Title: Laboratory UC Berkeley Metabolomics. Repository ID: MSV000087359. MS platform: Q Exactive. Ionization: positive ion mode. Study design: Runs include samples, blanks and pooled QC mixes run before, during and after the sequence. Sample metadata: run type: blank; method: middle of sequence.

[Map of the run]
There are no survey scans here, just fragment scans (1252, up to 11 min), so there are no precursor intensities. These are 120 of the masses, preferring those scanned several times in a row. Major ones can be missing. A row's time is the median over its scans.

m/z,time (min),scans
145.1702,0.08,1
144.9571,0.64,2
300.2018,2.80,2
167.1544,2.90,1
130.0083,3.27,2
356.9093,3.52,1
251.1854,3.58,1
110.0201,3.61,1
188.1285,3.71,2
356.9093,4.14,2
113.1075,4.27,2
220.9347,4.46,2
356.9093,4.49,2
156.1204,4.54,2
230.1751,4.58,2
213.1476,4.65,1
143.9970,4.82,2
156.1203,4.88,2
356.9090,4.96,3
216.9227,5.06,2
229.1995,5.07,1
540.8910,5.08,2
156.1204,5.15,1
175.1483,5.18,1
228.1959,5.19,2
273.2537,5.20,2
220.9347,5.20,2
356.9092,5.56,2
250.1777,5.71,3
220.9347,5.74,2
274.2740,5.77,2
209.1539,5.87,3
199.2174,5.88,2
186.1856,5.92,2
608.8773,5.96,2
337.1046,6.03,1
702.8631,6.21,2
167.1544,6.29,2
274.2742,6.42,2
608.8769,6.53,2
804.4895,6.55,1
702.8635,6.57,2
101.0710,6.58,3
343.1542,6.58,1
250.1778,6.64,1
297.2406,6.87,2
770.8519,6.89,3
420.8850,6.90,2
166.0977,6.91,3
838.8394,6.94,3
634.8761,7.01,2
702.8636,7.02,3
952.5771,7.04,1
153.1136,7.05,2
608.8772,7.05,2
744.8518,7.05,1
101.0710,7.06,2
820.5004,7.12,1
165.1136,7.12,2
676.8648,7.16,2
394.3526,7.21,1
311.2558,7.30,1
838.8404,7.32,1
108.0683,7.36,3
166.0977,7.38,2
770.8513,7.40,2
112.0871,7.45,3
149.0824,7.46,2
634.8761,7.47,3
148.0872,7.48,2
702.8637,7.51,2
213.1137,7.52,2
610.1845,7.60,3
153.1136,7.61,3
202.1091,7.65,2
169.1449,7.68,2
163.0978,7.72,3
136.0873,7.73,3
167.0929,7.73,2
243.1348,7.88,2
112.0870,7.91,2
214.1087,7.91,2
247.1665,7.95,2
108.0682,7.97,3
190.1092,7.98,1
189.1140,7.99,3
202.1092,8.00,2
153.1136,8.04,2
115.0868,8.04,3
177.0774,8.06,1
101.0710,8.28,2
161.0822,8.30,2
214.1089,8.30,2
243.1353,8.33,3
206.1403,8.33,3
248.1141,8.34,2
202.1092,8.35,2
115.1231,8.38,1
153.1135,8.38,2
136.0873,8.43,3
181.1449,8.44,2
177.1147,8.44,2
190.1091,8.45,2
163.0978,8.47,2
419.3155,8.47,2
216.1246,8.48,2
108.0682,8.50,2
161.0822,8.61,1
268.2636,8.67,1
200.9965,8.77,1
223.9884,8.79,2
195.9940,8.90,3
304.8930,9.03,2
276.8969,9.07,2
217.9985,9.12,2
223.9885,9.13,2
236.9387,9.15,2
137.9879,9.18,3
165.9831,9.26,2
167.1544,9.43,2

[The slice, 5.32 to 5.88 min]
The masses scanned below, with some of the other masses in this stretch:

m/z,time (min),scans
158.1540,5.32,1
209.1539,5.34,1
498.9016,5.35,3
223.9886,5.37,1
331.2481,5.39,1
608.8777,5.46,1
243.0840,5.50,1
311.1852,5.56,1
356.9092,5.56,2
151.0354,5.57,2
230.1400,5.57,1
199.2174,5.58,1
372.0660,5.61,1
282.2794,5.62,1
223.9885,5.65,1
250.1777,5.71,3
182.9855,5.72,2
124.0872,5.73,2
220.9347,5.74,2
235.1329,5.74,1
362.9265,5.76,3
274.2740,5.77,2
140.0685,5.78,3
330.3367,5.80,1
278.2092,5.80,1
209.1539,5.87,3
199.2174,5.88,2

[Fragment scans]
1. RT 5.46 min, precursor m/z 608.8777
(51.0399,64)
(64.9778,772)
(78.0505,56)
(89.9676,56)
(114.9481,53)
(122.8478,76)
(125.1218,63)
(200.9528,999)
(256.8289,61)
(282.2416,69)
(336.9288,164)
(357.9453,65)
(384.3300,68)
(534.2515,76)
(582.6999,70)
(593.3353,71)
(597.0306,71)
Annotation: Likely inorganic or metal-containing ion. Estimated probability 0.80.

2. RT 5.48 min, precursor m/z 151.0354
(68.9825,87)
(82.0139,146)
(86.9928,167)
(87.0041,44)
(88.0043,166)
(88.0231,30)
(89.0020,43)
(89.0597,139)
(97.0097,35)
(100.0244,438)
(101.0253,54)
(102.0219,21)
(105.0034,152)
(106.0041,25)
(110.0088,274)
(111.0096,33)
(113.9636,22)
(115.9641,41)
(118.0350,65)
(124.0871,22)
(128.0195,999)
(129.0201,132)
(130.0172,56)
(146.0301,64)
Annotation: Reads as magnesium adduct ion (MgC5H7N2O2+). Estimated probability 0.79.

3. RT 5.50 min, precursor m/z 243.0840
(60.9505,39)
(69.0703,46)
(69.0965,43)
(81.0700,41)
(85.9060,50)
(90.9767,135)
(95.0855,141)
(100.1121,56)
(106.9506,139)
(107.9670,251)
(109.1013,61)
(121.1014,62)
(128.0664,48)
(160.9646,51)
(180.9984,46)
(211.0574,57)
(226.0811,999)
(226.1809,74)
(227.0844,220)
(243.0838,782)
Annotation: Candidate ion formulas, none certain: C15H15OS+, score 0.82. If C15H15OS+: assigned product ions: 211.0574 C14H11S+, 95.0855 C7H11+, 81.0700 C6H9+, 69.0703 C5H9+.

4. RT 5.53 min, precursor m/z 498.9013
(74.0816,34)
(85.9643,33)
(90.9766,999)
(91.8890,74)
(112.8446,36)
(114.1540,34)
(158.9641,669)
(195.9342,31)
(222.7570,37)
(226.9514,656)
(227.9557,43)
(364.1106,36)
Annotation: Likely salt cluster ion. Estimated probability 0.96.

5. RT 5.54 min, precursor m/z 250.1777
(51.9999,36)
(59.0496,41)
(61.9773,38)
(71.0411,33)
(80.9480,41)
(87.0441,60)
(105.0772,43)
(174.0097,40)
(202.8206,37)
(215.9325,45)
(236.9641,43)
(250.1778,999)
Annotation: Ion formula C13H25NNaO2+; adduct and structure open. This ion alone may not settle the call.

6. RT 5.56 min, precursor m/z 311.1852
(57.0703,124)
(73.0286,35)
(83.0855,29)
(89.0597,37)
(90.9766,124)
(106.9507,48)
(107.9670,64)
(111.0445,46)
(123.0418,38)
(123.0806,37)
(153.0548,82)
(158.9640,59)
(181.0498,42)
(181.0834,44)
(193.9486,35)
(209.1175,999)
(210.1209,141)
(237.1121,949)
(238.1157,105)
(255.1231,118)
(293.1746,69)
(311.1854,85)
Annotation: C17H27O5+; most likely C17H26O5 as [M+H]+. No structure assigned. Estimated probability 0.80.
Fragment ions: 311.1854 C17H27O5+ precursor; 293.1746 C17H25O4+ loss of H2O; 255.1231 C13H19O5+ loss of C4H8; 237.1121 C13H17O4+ loss of C4H10O; 209.1175 C12H17O3+; 181.0498 C9H9O4+; 153.0548 C8H9O3+; 111.0445 C6H7O2+; 57.0703 C4H9+

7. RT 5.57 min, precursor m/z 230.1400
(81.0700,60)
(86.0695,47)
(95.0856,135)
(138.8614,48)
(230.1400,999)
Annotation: C12H16N5+; most likely C12H15N5 as [M+H]+. No structure assigned. Estimated probability 0.78.
Chance of each structure for C12H15N5 [M+H]+: CC1CCCCC12N=C(N)C(C(C#N)C#N)=N2 (0.14); none of these (0.86)
Fragment ions: 230.1400 C12H16N5+ precursor; 95.0856 C7H11+; 81.0700 C6H9+

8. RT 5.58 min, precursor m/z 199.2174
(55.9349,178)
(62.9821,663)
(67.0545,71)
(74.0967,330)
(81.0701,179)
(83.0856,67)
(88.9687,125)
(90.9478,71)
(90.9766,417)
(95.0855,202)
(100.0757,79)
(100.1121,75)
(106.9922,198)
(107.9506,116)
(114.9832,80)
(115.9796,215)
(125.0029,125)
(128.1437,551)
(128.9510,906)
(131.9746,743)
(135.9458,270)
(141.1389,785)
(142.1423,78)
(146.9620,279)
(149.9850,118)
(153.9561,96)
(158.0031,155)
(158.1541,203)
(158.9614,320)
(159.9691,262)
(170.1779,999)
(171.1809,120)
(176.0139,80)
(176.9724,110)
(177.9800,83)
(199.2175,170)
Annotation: By mass alone: 141.1389 C8H17N2+, 128.1437 C8H18N+, 100.1121 C6H14N+, 83.0856 C6H11+, 74.0967 C4H12N+.

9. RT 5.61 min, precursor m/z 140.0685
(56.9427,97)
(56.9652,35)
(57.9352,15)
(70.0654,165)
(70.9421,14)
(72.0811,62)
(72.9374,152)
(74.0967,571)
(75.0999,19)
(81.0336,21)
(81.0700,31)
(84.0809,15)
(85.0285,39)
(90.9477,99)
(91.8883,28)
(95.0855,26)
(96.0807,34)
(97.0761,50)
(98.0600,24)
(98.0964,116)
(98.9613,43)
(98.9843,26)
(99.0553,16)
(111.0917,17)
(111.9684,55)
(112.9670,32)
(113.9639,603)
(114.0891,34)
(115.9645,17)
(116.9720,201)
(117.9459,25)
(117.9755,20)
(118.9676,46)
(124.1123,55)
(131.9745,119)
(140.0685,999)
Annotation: By mass alone: 72.0811 C4H10N+, 70.0654 C4H8N+. Commonly read as 70.0654 (proline immonium), though other structures fit.

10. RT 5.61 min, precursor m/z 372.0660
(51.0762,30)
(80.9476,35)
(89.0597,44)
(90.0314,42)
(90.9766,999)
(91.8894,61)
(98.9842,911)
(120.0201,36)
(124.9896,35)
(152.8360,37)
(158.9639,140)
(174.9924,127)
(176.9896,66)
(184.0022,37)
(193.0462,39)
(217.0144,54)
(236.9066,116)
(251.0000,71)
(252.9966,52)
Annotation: Likely inorganic or metal-containing ion. Estimated probability 0.80.

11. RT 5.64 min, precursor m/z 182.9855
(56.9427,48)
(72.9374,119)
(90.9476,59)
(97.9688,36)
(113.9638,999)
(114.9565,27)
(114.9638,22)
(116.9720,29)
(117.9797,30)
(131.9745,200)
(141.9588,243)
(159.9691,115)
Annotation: Likely inorganic or metal-containing ion. Estimated probability 0.80.

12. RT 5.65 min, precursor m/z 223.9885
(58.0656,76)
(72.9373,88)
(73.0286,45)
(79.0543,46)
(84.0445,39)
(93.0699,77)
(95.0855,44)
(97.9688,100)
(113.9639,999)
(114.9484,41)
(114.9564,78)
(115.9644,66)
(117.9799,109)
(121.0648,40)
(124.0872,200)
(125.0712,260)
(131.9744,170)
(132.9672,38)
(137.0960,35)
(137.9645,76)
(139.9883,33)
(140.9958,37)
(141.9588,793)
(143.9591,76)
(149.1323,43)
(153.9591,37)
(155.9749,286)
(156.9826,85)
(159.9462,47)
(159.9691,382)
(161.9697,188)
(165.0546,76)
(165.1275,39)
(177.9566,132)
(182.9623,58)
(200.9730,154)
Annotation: Likely inorganic or metal-containing ion. Estimated probability 0.80.

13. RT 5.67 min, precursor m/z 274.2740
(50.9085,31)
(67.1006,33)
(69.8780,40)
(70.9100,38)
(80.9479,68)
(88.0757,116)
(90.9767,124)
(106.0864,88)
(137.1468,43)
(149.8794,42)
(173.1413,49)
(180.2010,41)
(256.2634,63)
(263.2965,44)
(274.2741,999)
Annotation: Ion formula C16H36NO2+; adduct and structure open.

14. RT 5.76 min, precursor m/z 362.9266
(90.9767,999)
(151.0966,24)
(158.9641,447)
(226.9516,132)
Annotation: Likely salt cluster ion. Estimated probability 0.94.

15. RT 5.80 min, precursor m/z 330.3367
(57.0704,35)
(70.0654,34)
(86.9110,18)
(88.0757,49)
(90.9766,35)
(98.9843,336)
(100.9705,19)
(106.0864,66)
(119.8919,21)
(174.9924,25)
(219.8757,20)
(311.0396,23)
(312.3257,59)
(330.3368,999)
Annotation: C20H44NO2+; most likely C20H40O2 as [M+NH4]+. No structure assigned.

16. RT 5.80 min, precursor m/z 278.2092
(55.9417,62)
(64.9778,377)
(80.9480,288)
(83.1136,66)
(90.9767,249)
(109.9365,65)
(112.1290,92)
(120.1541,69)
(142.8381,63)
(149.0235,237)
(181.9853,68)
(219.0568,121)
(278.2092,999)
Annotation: Ion formula probably C15H29NNaO2+. This ion alone may not settle the call.

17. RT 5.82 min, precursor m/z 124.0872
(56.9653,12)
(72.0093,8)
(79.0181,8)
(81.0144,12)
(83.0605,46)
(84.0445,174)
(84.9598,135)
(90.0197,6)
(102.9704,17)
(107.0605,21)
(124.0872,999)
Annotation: Ion formula probably C6H10N3+. The call may need more than this one scan.

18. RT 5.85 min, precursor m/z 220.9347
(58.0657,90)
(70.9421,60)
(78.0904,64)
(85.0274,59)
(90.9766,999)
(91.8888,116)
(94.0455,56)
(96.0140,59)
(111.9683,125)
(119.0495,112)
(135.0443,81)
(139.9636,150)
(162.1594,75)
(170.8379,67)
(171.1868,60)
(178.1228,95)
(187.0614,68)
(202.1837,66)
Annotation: Likely inorganic or metal-containing ion. Estimated probability 0.80.

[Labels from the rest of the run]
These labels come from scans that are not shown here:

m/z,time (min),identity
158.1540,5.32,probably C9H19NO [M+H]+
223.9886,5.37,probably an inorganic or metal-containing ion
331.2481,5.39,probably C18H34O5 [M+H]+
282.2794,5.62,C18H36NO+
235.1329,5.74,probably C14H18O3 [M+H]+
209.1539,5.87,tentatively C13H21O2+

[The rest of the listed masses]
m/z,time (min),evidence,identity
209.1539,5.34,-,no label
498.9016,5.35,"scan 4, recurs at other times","probably a salt cluster ion (perhaps background, or a peak's tail)"
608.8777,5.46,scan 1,probably an inorganic or metal-containing ion
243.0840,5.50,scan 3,no label
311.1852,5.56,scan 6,probably C17H26O5 [M+H]+
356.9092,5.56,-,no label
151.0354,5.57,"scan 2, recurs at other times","probably a magnesium adduct ion (perhaps background, or a peak's tail)"
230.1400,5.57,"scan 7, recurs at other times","probably C12H15N5 [M+H]+ (perhaps background, or a peak's tail)"
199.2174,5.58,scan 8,no label
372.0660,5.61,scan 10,probably an inorganic or metal-containing ion
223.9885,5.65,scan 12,probably an inorganic or metal-containing ion
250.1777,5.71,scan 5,probably C13H25NNaO2+
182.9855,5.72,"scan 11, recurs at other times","probably an inorganic or metal-containing ion (perhaps background, or a peak's tail)"
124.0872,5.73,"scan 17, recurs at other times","tentatively C6H10N3+ (perhaps background, or a peak's tail)"
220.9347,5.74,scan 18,probably an inorganic or metal-containing ion
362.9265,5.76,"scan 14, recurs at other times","probably a salt cluster ion (perhaps background, or a peak's tail)"
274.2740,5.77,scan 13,probably C16H36NO2+
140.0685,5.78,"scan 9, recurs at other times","no label (perhaps background, or a peak's tail)"
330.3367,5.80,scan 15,probably C20H40O2 [M+NH4]+
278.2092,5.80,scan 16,tentatively C15H29NNaO2+
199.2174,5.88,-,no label